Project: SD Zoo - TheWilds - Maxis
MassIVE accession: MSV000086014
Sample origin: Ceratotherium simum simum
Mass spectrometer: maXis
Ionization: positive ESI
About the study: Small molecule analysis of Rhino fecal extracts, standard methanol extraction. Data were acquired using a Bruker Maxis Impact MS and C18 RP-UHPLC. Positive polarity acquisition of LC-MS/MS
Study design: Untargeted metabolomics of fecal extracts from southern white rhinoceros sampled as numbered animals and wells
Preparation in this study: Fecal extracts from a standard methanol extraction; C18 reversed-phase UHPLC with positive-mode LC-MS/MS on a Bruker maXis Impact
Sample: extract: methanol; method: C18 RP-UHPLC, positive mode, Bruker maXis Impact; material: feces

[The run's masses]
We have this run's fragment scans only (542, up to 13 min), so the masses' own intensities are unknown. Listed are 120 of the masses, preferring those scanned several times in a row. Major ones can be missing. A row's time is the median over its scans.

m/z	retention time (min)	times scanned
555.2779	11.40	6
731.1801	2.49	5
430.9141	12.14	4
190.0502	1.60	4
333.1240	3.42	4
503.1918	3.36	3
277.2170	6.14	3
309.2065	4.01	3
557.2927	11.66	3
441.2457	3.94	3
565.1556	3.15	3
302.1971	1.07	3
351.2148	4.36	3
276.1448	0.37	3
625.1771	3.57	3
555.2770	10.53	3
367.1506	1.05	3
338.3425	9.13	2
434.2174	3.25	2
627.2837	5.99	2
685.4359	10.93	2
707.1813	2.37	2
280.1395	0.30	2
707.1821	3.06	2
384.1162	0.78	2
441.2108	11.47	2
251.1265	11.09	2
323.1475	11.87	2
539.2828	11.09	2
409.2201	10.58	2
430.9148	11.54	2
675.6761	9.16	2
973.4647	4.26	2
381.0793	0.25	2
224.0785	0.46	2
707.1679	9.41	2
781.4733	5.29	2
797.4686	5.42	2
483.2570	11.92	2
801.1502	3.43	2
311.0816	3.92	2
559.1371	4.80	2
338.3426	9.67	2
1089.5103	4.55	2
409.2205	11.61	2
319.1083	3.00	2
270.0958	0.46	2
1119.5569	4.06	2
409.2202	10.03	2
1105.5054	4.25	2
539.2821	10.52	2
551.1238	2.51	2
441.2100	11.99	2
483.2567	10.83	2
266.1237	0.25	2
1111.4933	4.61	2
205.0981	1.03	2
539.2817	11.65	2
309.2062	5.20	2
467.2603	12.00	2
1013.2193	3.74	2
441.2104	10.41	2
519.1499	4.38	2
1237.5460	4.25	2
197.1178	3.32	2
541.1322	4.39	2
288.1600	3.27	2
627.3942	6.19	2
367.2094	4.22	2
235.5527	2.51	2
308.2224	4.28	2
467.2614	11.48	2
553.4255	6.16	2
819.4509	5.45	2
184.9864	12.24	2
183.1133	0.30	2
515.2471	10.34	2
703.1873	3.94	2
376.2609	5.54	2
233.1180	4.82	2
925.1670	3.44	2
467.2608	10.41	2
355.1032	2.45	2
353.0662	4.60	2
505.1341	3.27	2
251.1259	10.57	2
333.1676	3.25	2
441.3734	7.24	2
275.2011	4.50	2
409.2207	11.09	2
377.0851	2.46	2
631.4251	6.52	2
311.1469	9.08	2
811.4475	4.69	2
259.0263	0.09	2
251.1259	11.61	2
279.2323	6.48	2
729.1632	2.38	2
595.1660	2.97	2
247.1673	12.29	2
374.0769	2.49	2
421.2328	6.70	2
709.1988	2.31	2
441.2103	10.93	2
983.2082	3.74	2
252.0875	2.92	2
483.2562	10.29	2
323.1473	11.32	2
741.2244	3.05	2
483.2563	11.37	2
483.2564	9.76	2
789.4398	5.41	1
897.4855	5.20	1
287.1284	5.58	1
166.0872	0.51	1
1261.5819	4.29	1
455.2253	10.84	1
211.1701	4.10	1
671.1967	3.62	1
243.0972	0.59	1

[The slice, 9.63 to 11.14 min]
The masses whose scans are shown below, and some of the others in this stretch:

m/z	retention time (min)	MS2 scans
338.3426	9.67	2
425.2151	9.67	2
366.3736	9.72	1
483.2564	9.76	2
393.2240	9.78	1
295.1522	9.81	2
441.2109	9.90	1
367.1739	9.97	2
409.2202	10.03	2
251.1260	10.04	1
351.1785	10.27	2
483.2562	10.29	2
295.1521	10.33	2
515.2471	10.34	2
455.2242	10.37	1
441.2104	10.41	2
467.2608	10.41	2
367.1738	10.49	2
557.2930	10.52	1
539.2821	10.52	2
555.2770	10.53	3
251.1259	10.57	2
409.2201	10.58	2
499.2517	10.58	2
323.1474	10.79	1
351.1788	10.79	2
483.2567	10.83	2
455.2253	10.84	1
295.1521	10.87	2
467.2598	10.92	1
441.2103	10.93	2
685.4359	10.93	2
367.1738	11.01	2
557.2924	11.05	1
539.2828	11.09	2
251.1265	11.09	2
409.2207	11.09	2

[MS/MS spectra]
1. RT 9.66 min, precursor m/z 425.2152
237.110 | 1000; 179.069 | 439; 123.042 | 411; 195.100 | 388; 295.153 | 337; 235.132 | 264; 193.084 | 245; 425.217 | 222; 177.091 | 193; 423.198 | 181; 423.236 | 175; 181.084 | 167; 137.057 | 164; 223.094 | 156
Likely formula C20H34O8 ([M+Na]+, ion C20H34NaO8+).
Fragment ions:
- 123.042: C5H8NaO2+
- 179.069: C8H12NaO3+
- 181.084: C8H14NaO3+
- 193.084: C9H14NaO3+
- 195.100: C9H16NaO3+
- 235.132: C12H20NaO3+
- 295.153: C14H24NaO5+
- 425.217: C20H34NaO8+ precursor

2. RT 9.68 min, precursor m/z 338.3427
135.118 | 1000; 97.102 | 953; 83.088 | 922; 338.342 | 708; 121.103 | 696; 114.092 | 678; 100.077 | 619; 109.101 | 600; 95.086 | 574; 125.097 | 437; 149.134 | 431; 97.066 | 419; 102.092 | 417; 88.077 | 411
Likely formula C22H43NO ([M+H]+, ion C22H44NO+).
Fragment ions:
- 88.077: C4H10NO+
- 95.086: C7H11+
- 97.102: C7H13+
- 100.077: C5H10NO+
- 102.092: C5H12NO+
- 114.092: C6H12NO+
- 121.103: C9H13+
- 125.097: C8H13O+
- 135.118: C10H15+
- 149.134: C11H17+
- 338.342: C22H44NO+ precursor

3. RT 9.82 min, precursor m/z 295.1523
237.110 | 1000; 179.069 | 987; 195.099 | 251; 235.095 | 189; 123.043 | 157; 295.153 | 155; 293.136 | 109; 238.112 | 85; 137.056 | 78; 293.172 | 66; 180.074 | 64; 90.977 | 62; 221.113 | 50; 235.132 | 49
Ion formula probably C14H24NaO5+.
Possible structures for C14H24O5 [M+Na]+ (probability):
- 1,2-bis[(4S)-2,2-dimethyl-1,3-dioxolan-4-yl]but-3-en-2-ol, C=CC(O)(CC1COC(C)(C)O1)C1COC(C)(C)O1 (0.16)
- none of these (0.84)
Fragment ions:
- 123.043: C5H8NaO2+
- 179.069: C8H12NaO3+
- 195.099: C9H16NaO3+
- 235.095: C11H16NaO4+
- 235.132: C12H20NaO3+
- 237.110: C11H18NaO4+
- 295.153: C14H24NaO5+ precursor

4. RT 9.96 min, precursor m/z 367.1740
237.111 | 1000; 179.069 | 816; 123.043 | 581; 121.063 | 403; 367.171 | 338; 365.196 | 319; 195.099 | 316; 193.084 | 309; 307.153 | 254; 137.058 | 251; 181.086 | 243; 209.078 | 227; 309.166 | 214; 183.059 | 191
Likely formula C17H28O7 ([M+Na]+, ion C17H28NaO7+). A better scan would help confirm this.
Fragment ions:
- 121.063: C6H10NaO+
- 123.043: C5H8NaO2+
- 137.058: C6H10NaO2+
- 179.069: C8H12NaO3+
- 193.084: C9H14NaO3+
- 237.111: C11H18NaO4+
- 307.153: C15H24NaO5+
- 367.171: C17H28NaO7+ precursor

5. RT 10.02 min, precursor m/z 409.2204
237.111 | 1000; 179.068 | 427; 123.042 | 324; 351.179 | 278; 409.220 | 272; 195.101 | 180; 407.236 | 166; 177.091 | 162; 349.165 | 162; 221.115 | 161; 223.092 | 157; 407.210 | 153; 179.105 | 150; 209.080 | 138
Ion formula probably C20H34NaO7+. The call may need more than this one scan.
Fragment ions:
- 123.042: C5H8NaO2+
- 177.091: C9H14NaO2+
- 179.105: C9H16NaO2+
- 195.101: C9H16NaO3+
- 209.080: C9H14NaO4+
- 237.111: C11H18NaO4+
- 349.165: C17H26NaO6+
- 351.179: C17H28NaO6+
- 409.220: C20H34NaO7+ precursor

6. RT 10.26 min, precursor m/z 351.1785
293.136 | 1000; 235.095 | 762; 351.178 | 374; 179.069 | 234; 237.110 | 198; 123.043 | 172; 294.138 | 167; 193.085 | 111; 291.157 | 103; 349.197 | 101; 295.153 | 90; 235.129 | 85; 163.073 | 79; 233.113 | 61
Likely formula C17H28O6 ([M+Na]+, ion C17H28NaO6+).
Fragment ions:
- 123.043: C5H8NaO2+
- 163.073: C8H12NaO2+
- 179.069: C8H12NaO3+
- 193.085: C9H14NaO3+
- 235.095: C11H16NaO4+
- 237.110: C11H18NaO4+
- 291.157: C15H24NaO4+
- 293.136: C14H22NaO5+
- 295.153: C14H24NaO5+
- 351.178: C17H28NaO6+ precursor

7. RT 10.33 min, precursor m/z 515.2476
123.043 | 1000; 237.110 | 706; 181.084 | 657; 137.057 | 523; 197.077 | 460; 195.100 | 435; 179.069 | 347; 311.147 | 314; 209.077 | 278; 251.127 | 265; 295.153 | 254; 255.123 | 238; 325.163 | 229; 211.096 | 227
Ion formula probably C23H40NaO11+. A better scan would help confirm this.
Fragment ions:
- 123.043: C5H8NaO2+
- 137.057: C6H10NaO2+
- 179.069: C8H12NaO3+
- 195.100: C9H16NaO3+
- 211.096: C9H16NaO4+
- 237.110: C11H18NaO4+
- 251.127: C12H20NaO4+
- 295.153: C14H24NaO5+
- 311.147: C14H24NaO6+
- 325.163: C15H26NaO6+

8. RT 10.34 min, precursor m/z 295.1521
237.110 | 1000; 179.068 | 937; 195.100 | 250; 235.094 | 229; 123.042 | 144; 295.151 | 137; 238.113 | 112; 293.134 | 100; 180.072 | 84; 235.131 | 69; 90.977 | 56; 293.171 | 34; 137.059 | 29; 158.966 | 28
Ion formula probably C14H24NaO5+.
Possible structures for C14H24O5 [M+Na]+ (probability):
- 1,2-bis[(4S)-2,2-dimethyl-1,3-dioxolan-4-yl]but-3-en-2-ol, C=CC(O)(CC1COC(C)(C)O1)C1COC(C)(C)O1 (0.16)
- none of these (0.84)
Fragment ions:
- 123.042: C5H8NaO2+
- 179.068: C8H12NaO3+
- 195.100: C9H16NaO3+
- 235.131: C12H20NaO3+
- 237.110: C11H18NaO4+
- 295.151: C14H24NaO5+ precursor

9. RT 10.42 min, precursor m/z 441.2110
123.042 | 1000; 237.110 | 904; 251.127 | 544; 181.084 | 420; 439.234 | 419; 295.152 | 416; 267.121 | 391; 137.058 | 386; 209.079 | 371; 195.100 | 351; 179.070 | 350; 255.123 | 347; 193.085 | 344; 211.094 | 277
Likely formula C20H34O9 ([M+Na]+, ion C20H34NaO9+). A better scan would help confirm this.
Fragment ions:
- 123.042: C5H8NaO2+
- 137.058: C6H10NaO2+
- 179.070: C8H12NaO3+
- 181.084: C8H14NaO3+
- 193.085: C9H14NaO3+
- 195.100: C9H16NaO3+
- 209.079: C9H14NaO4+
- 237.110: C11H18NaO4+
- 251.127: C12H20NaO4+
- 267.121: C12H20NaO5+
- 295.152: C14H24NaO5+

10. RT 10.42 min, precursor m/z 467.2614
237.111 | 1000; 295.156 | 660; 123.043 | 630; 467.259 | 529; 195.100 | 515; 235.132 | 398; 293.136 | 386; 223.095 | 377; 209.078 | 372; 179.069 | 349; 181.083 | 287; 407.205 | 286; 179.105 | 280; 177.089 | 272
Unassigned.

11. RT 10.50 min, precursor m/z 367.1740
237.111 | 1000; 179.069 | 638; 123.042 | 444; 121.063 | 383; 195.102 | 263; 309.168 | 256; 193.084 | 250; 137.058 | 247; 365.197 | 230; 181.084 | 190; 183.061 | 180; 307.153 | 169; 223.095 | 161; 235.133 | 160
Likely formula C17H28O7 ([M+Na]+, ion C17H28NaO7+). A better scan would help confirm this.
Fragment ions:
- 121.063: C6H10NaO+
- 123.042: C5H8NaO2+
- 137.058: C6H10NaO2+
- 179.069: C8H12NaO3+
- 181.084: C8H14NaO3+
- 193.084: C9H14NaO3+
- 195.102: C11H15O3+
- 223.095: C10H16NaO4+
- 235.133: C14H19O3+
- 237.111: C11H18NaO4+
- 307.153: C15H24NaO5+
- 309.168: C15H26NaO5+

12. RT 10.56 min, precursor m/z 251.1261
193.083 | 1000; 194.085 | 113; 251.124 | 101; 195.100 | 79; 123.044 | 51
Ion formula probably C12H20NaO4+. A better scan would help confirm this.

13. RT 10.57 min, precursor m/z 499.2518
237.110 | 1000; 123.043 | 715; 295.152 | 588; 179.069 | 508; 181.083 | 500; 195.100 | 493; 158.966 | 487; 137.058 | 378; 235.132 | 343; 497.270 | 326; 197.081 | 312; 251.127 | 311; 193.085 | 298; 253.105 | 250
Ion formula probably C23H40NaO10+. A better scan would help confirm this.
Fragment ions:
- 123.043: C5H8NaO2+
- 137.058: C6H10NaO2+
- 179.069: C8H12NaO3+
- 193.085: C9H14NaO3+
- 195.100: C9H16NaO3+
- 197.081: C8H14NaO4+
- 235.132: C12H20NaO3+
- 237.110: C11H18NaO4+
- 251.127: C12H20NaO4+
- 253.105: C11H18NaO5+

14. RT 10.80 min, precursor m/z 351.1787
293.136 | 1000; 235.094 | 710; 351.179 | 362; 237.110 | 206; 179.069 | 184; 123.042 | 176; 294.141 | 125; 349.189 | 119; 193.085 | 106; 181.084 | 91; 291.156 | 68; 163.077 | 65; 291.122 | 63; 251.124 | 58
Likely formula C17H28O6 ([M+Na]+, ion C17H28NaO6+).
Fragment ions:
- 123.042: C5H8NaO2+
- 163.077: C10H11O2+
- 179.069: C8H12NaO3+
- 193.085: C9H14NaO3+
- 235.094: C11H16NaO4+
- 291.122: C14H20NaO5+
- 293.136: C14H22NaO5+
- 351.179: C17H28NaO6+ precursor

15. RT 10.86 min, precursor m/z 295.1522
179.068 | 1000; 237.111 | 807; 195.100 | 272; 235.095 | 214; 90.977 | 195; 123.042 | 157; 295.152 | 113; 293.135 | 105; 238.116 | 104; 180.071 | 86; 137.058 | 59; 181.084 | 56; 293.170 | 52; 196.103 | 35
Ion formula probably C14H24NaO5+.
Possible structures for C14H24O5 [M+Na]+ (probability):
- 1,2-bis[(4S)-2,2-dimethyl-1,3-dioxolan-4-yl]but-3-en-2-ol, C=CC(O)(CC1COC(C)(C)O1)C1COC(C)(C)O1 (0.16)
- none of these (0.84)
Fragment ions:
- 123.042: C5H8NaO2+
- 137.058: C6H10NaO2+
- 179.068: C8H12NaO3+
- 181.084: C8H14NaO3+
- 195.100: C9H16NaO3+
- 235.095: C11H16NaO4+
- 237.111: C11H18NaO4+
- 295.152: C14H24NaO5+ precursor

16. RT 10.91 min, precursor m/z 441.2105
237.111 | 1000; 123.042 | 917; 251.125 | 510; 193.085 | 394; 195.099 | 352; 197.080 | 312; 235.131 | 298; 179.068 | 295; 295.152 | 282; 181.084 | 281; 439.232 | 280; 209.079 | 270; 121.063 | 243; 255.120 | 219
Likely formula C20H34O9 ([M+Na]+, ion C20H34NaO9+). A better scan would help confirm this.
Fragment ions:
- 121.063: C6H10NaO+
- 123.042: C5H8NaO2+
- 179.068: C8H12NaO3+
- 181.084: C8H14NaO3+
- 193.085: C9H14NaO3+
- 197.080: C8H14NaO4+
- 209.079: C9H14NaO4+
- 235.131: C12H20NaO3+
- 237.111: C11H18NaO4+
- 295.152: C14H24NaO5+

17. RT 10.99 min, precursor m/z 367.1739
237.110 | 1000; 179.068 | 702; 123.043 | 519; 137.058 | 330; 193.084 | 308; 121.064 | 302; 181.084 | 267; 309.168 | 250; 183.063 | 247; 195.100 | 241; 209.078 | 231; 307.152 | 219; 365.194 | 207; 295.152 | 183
Likely formula C17H28O7 ([M+Na]+, ion C17H28NaO7+). A better scan would help confirm this.
Fragment ions:
- 121.064: C6H10NaO+
- 123.043: C5H8NaO2+
- 137.058: C6H10NaO2+
- 179.068: C8H12NaO3+
- 181.084: C8H14NaO3+
- 183.063: C7H12NaO4+
- 193.084: C9H14NaO3+
- 195.100: C9H16NaO3+
- 237.110: C11H18NaO4+
- 295.152: C14H24NaO5+
- 309.168: C15H26NaO5+

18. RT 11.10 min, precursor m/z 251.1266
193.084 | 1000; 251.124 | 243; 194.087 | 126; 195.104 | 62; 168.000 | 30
Likely formula C12H20O4 ([M+Na]+, ion C12H20NaO4+).
Fragment ions:
- 193.084: C9H14NaO3+
- 195.104: C11H15O3+
- 251.124: C12H20NaO4+ precursor

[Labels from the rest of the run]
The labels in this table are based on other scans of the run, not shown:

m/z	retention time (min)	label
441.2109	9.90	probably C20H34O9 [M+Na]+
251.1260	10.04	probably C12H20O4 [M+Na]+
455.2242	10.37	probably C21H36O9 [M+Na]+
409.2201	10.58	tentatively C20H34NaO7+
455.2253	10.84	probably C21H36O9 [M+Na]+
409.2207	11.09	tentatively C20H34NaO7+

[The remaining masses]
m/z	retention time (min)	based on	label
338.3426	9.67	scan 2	probably C22H43NO [M+H]+
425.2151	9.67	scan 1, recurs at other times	probably C20H34O8 [M+Na]+ (perhaps background, or a peak's tail)
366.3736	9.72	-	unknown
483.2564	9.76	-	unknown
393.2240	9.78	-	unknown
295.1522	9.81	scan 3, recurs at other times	tentatively C14H24NaO5+ (perhaps background, or a peak's tail)
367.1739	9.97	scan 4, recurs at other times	probably C17H28O7 [M+Na]+ (perhaps background, or a peak's tail)
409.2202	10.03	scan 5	tentatively C20H34NaO7+
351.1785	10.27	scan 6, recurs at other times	probably C17H28O6 [M+Na]+ (perhaps background, or a peak's tail)
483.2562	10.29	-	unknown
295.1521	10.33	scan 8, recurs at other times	tentatively C14H24NaO5+ (perhaps background, or a peak's tail)
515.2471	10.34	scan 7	tentatively C23H40NaO11+
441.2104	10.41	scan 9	probably C20H34O9 [M+Na]+
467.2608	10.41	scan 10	unknown
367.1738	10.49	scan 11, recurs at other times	probably C17H28O7 [M+Na]+ (perhaps background, or a peak's tail)
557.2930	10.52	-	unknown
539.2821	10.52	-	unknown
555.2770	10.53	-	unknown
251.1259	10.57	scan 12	tentatively C12H20NaO4+
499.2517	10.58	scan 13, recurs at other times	tentatively C23H40NaO10+ (perhaps background, or a peak's tail)
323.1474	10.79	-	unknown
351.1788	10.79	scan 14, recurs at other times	probably C17H28O6 [M+Na]+ (perhaps background, or a peak's tail)
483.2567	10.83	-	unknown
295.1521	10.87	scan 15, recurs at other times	tentatively C14H24NaO5+ (perhaps background, or a peak's tail)
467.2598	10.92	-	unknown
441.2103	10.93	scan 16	probably C20H34O9 [M+Na]+
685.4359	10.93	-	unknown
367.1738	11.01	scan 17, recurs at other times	probably C17H28O7 [M+Na]+ (perhaps background, or a peak's tail)
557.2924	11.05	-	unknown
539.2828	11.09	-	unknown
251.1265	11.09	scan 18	probably C12H20O4 [M+Na]+